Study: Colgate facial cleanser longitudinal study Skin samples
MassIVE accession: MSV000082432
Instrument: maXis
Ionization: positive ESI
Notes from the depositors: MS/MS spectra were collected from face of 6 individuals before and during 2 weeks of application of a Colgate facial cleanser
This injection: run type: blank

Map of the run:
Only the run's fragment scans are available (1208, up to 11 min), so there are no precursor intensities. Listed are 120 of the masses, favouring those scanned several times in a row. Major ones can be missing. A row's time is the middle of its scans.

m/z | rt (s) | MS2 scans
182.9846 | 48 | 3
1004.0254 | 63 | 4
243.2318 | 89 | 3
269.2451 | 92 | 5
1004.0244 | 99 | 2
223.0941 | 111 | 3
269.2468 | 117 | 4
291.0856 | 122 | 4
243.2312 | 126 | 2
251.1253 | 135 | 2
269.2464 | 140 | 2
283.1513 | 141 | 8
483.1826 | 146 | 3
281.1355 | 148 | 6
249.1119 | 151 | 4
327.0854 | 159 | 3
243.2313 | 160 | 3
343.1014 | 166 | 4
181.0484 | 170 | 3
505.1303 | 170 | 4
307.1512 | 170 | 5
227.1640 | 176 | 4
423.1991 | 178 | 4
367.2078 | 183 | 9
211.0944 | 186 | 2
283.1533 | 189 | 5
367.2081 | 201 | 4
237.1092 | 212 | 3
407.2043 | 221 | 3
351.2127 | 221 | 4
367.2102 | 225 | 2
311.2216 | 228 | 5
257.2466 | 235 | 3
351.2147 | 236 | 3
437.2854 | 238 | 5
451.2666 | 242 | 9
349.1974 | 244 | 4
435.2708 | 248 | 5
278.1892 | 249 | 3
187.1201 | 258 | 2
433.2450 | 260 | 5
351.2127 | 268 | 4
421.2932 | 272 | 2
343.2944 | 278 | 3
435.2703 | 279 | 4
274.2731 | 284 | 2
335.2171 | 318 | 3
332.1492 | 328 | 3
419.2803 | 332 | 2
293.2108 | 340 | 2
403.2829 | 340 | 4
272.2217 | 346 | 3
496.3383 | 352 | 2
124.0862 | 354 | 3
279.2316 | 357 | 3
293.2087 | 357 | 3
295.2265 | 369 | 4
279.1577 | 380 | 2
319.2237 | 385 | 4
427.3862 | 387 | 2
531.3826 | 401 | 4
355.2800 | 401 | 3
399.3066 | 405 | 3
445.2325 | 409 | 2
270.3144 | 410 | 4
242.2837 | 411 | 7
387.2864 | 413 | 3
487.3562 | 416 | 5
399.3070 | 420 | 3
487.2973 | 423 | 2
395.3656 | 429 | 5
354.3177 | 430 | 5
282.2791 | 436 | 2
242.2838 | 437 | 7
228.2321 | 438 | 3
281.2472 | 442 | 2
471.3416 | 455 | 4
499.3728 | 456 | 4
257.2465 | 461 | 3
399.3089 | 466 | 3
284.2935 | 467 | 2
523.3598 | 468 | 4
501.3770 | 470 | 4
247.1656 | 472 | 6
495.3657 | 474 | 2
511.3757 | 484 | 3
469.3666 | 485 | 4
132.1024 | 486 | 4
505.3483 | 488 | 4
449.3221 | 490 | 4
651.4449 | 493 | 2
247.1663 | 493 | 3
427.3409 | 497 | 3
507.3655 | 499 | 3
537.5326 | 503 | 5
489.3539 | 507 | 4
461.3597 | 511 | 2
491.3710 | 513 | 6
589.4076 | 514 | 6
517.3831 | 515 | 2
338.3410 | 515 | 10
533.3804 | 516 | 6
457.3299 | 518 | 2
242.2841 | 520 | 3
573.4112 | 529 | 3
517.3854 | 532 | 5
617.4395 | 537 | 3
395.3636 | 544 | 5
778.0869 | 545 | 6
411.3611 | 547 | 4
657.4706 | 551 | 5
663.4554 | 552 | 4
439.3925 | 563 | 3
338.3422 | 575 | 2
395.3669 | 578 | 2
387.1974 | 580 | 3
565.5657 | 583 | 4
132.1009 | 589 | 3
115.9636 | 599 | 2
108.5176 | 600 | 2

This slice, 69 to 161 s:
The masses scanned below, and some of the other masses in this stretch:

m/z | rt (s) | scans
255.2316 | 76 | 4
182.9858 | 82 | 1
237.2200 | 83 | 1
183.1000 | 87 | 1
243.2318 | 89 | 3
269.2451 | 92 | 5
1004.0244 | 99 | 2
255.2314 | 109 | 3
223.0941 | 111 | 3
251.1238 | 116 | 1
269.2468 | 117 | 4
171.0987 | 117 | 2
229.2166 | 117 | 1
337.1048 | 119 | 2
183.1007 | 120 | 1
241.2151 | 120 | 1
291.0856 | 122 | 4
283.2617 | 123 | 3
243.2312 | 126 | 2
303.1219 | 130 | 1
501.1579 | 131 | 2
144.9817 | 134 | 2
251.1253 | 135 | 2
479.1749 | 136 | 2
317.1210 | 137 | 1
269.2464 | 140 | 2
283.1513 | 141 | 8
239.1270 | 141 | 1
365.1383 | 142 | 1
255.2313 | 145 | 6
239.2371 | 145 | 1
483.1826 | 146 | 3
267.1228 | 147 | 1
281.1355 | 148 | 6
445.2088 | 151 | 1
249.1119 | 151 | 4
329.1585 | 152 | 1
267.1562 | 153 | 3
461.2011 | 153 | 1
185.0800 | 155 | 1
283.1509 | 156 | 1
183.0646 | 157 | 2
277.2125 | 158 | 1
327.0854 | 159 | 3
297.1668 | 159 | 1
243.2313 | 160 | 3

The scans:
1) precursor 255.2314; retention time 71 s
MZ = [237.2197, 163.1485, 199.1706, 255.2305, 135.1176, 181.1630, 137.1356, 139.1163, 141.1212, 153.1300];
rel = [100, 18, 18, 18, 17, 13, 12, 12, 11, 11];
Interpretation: C16H31O2+; most likely C16H30O2 as [M+H]+. No structure assigned.
Peak formulas, by exact mass:
m/z 255.2305 C16H31O2+ precursor
m/z 237.2197 C16H29O+ loss of H2O
m/z 199.1706 C12H23O2+ loss of C4H8
m/z 135.1176 C10H15+

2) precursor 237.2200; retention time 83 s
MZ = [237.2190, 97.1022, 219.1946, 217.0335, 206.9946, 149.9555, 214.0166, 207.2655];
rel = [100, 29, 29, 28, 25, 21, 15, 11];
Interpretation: Tentative composition C16H29O+. This ion alone may not settle the call.

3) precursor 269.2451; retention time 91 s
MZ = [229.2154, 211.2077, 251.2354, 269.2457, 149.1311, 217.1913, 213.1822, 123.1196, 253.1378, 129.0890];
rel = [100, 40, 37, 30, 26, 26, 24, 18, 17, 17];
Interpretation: The ion is C17H33O2+. A better scan would help confirm this. Some main peaks are unassigned, so the spectrum may be mixed.

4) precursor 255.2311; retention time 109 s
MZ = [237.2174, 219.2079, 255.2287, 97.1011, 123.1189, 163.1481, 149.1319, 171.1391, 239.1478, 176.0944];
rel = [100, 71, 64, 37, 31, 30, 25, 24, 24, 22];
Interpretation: Low-mass fragments fit 171.1391 C10H19O2+, 97.1011 C7H13+.

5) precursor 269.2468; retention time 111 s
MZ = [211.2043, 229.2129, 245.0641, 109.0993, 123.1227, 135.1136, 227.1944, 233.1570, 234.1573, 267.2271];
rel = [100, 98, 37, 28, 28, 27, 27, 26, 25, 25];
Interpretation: C17H33O2+; most likely C17H32O2 as [M+H]+. No structure assigned. Some main peaks are unassigned, so the spectrum may be mixed.

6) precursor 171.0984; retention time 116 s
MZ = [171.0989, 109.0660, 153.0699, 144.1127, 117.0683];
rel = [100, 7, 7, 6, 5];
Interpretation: Tentative composition C7H16NaO3+. A better scan would help confirm this.

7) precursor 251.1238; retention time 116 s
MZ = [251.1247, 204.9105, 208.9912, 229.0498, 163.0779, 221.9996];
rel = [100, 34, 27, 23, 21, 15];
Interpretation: Tentative composition C12H20NaO4+. A better scan would help confirm this.

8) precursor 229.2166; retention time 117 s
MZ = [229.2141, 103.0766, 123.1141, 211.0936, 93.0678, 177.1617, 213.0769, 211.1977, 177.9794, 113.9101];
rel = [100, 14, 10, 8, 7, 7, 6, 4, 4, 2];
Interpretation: Tentative composition C14H29O2+. A better scan would help confirm this.

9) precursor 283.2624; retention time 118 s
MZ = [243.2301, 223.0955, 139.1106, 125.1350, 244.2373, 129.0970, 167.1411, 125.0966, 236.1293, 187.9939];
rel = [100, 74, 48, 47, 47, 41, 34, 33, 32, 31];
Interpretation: Tentative composition C18H35O2+.

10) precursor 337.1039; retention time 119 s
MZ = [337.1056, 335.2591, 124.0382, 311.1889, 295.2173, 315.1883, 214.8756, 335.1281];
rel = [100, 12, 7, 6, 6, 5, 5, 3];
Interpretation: Tentative composition C18H18NaO5+. This ion alone may not settle the call.

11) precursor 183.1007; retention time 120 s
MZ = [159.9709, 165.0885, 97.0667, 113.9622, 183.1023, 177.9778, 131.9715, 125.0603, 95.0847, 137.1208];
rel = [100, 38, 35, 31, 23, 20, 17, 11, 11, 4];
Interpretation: The ion is C10H15O3+. A better scan would help confirm this. Some main peaks are unassigned, so the spectrum may be mixed.

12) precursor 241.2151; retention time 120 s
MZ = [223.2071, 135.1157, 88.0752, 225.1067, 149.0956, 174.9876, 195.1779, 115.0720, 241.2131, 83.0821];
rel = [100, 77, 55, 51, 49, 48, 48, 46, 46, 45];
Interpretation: Tentative composition C15H29O2+. Some main peaks are unassigned, so the spectrum may be mixed.

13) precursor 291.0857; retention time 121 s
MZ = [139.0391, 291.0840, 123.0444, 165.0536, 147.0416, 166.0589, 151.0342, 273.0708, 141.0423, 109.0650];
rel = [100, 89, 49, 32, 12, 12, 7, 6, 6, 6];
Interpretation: [M+H]+ of epicatechin (C15H14O6); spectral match. Oc1cc(C2Oc3cc(O)cc(O)c3CC2O)ccc1O The isomer 3`,4,4`,5,7-Pentahydroxyflavan (Oc1cc(O)c2c(c1)OC(c1ccc(O)c(O)c1)CC2O) fits about as well.
Peak formulas, by exact mass:
m/z 291.0840 C15H15O6+ precursor
m/z 165.0536 C9H9O3+
m/z 139.0391 C7H7O3+
m/z 123.0444 C7H7O2+

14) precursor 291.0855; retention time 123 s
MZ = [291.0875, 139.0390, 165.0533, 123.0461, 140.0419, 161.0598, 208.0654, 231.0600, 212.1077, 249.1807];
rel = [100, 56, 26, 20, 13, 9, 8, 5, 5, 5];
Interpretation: C15H15O6+; most likely C15H14O6 as [M+H]+. No structure assigned. Class: Flavonoids.
Chance of each structure for C15H14O6 [M+H]+:
epicatechin, Oc1cc(O)c2c(c1)OC(c1ccc(O)c(O)c1)C(O)C2: 0.20
O=C1C=CC(C2Oc3cc(O)cc(O)c3CC2O)CC1=O: 0.07
other: 0.73
Peak formulas, by exact mass:
m/z 291.0875 C15H15O6+ precursor
m/z 165.0533 C9H9O3+
m/z 161.0598 C10H9O2+
m/z 139.0390 C7H7O3+

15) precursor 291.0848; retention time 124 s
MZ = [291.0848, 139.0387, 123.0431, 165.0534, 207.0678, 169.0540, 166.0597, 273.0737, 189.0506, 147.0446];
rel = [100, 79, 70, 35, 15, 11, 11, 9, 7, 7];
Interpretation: C15H14O6, [M+H]+: epicatechin or an isomer (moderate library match). Oc1cc(O)c2c(c1)OC(c1ccc(O)c(O)c1)C(O)C2 Alternative with the same formula: 3`,4,4`,5,7-Pentahydroxyflavan (Oc1cc(O)c2c(c1)OC(c1ccc(O)c(O)c1)CC2O).
Peak formulas, by exact mass:
m/z 291.0848 C15H15O6+ precursor
m/z 273.0737 C15H13O5+ loss of H2O
m/z 165.0534 C9H9O3+
m/z 147.0446 C9H7O2+
m/z 139.0387 C7H7O3+
m/z 123.0431 C7H7O2+

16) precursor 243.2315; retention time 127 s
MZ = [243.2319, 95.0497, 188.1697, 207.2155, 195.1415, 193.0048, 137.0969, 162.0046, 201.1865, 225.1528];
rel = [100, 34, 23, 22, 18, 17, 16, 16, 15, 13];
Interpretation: Tentative composition C15H31O2+.

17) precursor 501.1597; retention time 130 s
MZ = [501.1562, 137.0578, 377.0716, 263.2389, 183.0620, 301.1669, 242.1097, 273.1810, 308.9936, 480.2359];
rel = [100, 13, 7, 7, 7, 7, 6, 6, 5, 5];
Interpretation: Tentative composition C20H30NaO13+. A better scan would help confirm this.
Peak formulas, by exact mass:
m/z 501.1562 C20H30NaO13+ precursor
m/z 273.1810 C16H26NaO2+
m/z 183.0620 C7H12NaO4+
m/z 137.0578 C6H10NaO2+

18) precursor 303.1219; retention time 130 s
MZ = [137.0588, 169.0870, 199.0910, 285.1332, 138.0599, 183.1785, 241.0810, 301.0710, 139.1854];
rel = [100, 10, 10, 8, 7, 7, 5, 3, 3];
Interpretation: C17H19O5+; most likely C17H18O5 as [M+H]+. No structure assigned. A better scan would help confirm this.
Peak formulas, by exact mass:
m/z 169.0870 C9H13O3+
m/z 137.0588 C8H9O2+

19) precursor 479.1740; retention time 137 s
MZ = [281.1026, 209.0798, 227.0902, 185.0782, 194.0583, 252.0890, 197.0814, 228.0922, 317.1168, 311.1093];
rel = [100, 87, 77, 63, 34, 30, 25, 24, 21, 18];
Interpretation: Likely Kelampayoside A, COc1cc(OC2OC(COC3OCC(O)(CO)C3O)C(O)C(O)C2O)cc(OC)c1OC or a close isomer (C20H30O13, [M+H]+). Class: Organooxygen compounds.
Chance of each structure for C20H30O13 [M+H]+:
Kelampayoside A, COc1cc(OC2OC(COC3OCC(O)(CO)C3O)C(O)C(O)C2O)cc(OC)c1OC: 0.23
COc1cc(OC2OC(COC3OCC(O)C(O)C3O)C(O)C(O)C2O)cc(OC)c1OC: 0.03
other: 0.74
Peak formulas, by exact mass:
m/z 281.1026 C14H17O6+
m/z 227.0902 C11H15O5+
m/z 209.0798 C11H13O4+
m/z 197.0814 C10H13O4+

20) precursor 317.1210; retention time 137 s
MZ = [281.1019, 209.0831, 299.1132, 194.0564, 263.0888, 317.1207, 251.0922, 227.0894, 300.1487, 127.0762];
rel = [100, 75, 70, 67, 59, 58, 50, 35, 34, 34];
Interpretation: Tentative composition C14H21O8+. Possibly formed in the source.
Peak formulas, by exact mass:
m/z 317.1207 C14H21O8+ precursor
m/z 299.1132 C14H19O7+ loss of H2O
m/z 281.1019 C14H17O6+ loss of 2 H2O
m/z 263.0888 C14H15O5+ loss of 3 H2O
m/z 251.0922 C13H15O5+
m/z 227.0894 C11H15O5+ loss of C3H6O3
m/z 127.0762 C7H11O2+

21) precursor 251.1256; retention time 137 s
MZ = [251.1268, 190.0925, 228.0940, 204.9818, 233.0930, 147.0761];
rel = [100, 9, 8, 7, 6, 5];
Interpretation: Tentative composition C12H20NaO4+. A better scan would help confirm this.

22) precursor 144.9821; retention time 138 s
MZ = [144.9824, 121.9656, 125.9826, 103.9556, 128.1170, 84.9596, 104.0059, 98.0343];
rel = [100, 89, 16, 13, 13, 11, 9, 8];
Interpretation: Tentative composition C5H2N2NaS+. A better scan would help confirm this. Some main peaks are unassigned, so the spectrum may be mixed.

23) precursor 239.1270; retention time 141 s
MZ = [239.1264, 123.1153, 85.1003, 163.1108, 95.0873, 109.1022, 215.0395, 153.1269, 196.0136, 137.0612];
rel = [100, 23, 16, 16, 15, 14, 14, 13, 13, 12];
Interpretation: Tentative composition C13H19O4+.

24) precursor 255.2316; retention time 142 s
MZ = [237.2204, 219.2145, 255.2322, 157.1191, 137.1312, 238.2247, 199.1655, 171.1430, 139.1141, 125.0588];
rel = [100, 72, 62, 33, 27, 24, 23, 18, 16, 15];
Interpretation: C16H31O2+; most likely C16H30O2 as [M+H]+. No structure assigned. Some main peaks are unassigned, so the spectrum may be mixed.

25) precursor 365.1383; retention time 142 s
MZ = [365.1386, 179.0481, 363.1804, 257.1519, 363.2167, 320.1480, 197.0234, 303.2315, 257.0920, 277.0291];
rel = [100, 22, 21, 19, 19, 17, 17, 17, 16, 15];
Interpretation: Tentative composition C20H22NaO5+. This ion alone may not settle the call.

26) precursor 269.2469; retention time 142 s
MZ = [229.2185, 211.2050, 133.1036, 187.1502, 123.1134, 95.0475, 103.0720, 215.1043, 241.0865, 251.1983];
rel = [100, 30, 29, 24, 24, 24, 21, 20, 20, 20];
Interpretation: Tentative composition C17H33O2+. A better scan would help confirm this. Some main peaks are unassigned, so the spectrum may be mixed.

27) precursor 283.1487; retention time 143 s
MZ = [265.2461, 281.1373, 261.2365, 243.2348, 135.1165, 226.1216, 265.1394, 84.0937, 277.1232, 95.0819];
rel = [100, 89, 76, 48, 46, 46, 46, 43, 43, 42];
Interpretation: Losses from the precursor: H2O to 265.1394. Low-mass fragments fit 135.1165 C10H15+.

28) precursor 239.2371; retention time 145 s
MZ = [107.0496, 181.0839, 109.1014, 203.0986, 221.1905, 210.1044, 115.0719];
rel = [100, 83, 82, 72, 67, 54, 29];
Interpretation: Tentative composition C16H31O+.

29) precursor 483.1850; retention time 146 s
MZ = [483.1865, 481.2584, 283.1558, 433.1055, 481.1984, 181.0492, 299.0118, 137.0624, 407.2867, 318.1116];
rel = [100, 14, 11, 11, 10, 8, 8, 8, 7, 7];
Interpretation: Tentative composition C21H32NaO11+. This ion alone may not settle the call.

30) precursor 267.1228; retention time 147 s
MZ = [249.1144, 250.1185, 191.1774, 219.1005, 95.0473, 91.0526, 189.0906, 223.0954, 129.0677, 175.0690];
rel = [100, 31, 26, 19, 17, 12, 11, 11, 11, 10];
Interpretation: The ion is C14H19O5+. A better scan would help confirm this.

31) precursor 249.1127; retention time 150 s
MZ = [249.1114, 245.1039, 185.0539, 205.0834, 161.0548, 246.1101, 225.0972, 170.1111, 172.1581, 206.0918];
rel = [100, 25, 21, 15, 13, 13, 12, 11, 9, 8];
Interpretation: Tentative composition C14H17O4+. A better scan would help confirm this.

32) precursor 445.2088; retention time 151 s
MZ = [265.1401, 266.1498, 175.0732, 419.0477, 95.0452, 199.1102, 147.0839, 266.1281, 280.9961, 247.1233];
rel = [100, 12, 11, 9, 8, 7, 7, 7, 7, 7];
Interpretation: Tentative composition C21H33O10+. A better scan would help confirm this. Some main peaks are unassigned, so the spectrum may be mixed.

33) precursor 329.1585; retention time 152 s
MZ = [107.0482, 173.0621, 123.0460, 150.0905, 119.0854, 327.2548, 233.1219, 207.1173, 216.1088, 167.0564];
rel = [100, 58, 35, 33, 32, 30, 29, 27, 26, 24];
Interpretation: Tentative composition C16H25O7+. A better scan would help confirm this. Some main peaks are unassigned, so the spectrum may be mixed.

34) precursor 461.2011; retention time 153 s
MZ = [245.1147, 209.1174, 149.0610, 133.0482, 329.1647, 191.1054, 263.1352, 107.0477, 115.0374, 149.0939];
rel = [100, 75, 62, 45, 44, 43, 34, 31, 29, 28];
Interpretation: C21H33O11+; most likely C21H32O11 as [M+H]+. No structure assigned. Some main peaks are unassigned, so the spectrum may be mixed.

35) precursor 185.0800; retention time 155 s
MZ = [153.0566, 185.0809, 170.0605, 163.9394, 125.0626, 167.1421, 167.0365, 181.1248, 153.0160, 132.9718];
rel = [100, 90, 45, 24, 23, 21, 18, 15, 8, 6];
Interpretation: C9H13O4+; most likely C9H12O4 as [M+H]+. No structure assigned. Some main peaks are unassigned, so the spectrum may be mixed.

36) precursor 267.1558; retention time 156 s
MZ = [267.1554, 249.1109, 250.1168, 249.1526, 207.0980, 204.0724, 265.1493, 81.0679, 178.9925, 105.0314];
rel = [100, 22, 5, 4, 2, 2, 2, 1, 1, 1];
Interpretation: The ion is C13H24NaO4+. A better scan would help confirm this.

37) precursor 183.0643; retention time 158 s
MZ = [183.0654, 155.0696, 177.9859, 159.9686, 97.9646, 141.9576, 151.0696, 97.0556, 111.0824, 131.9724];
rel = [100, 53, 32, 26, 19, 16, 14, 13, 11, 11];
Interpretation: C9H11O4+; most likely C9H10O4 as [M+H]+. No structure assigned.

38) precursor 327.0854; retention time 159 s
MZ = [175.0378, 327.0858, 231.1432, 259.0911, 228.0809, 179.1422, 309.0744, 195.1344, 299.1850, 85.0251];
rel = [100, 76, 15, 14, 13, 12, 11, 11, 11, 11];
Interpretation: Tentative composition C18H15O6+. A better scan would help confirm this.
Peak formulas, by exact mass:
m/z 327.0858 C18H15O6+ precursor
m/z 309.0744 C18H13O5+ loss of H2O
m/z 175.0378 C10H7O3+

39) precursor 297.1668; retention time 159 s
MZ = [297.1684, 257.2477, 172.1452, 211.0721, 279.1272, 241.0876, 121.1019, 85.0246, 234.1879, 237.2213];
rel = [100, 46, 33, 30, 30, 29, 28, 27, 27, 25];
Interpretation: Tentative composition C16H25O5+. The call may need more than this one scan. Some main peaks are unassigned, so the spectrum may be mixed.

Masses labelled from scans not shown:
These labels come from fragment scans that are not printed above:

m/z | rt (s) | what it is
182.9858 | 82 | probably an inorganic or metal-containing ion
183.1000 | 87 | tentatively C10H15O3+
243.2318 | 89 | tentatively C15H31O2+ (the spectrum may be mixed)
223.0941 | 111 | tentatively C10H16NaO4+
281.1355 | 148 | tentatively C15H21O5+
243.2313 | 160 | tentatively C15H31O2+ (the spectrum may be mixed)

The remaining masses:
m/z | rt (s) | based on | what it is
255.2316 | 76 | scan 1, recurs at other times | probably C16H30O2 [M+H]+ (perhaps background, or a peak's tail)
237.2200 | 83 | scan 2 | tentatively C16H29O+
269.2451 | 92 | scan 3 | probably C17H33O2+ (the spectrum may be mixed)
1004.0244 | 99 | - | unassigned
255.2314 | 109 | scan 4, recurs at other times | unassigned (perhaps background, or a peak's tail)
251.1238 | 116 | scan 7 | tentatively C12H20NaO4+
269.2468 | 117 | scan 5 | probably C17H32O2 [M+H]+ (the spectrum may be mixed)
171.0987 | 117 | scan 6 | tentatively C7H16NaO3+
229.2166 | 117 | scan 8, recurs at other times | tentatively C14H29O2+ (perhaps background, or a peak's tail)
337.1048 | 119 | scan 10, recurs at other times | tentatively C18H18NaO5+ (perhaps background, or a peak's tail)
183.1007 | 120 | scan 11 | probably C10H15O3+ (the spectrum may be mixed)
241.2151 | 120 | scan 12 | tentatively C15H29O2+ (the spectrum may be mixed)
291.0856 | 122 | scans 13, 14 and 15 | putatively epicatechin or an isomer, C15H14O6 [M+H]+
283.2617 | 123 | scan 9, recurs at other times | tentatively C18H35O2+ (perhaps background, or a peak's tail)
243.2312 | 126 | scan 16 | tentatively C15H31O2+
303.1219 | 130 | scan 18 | probably C17H18O5 [M+H]+
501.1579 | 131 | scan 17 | tentatively C20H30NaO13+
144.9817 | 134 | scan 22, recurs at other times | tentatively C5H2N2NaS+ (the spectrum may be mixed) (perhaps background, or a peak's tail)
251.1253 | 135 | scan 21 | tentatively C12H20NaO4+
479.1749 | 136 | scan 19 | likely Kelampayoside A or an isomer, C20H30O13 [M+H]+
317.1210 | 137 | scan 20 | tentatively C14H21O8+
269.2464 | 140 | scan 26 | tentatively C17H33O2+ (the spectrum may be mixed)
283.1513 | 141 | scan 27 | unassigned
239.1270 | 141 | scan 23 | tentatively C13H19O4+
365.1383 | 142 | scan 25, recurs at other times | tentatively C20H22NaO5+ (perhaps background, or a peak's tail)
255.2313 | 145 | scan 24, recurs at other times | probably C16H30O2 [M+H]+ (the spectrum may be mixed) (perhaps background, or a peak's tail)
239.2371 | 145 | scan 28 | tentatively C16H31O+
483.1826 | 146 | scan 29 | tentatively C21H32NaO11+
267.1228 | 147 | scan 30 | probably C14H19O5+
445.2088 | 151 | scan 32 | tentatively C21H33O10+ (the spectrum may be mixed)
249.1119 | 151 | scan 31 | tentatively C14H17O4+
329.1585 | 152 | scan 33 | tentatively C16H25O7+ (the spectrum may be mixed)
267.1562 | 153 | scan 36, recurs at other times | probably C13H24NaO4+ (perhaps background, or a peak's tail)
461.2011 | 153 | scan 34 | probably C21H32O11 [M+H]+ (the spectrum may be mixed)
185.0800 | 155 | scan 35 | probably C9H12O4 [M+H]+ (the spectrum may be mixed)
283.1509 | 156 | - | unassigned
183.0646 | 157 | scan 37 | probably C9H10O4 [M+H]+
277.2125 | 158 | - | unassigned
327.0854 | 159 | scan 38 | tentatively C18H15O6+
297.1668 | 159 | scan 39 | tentatively C16H25O5+ (the spectrum may be mixed)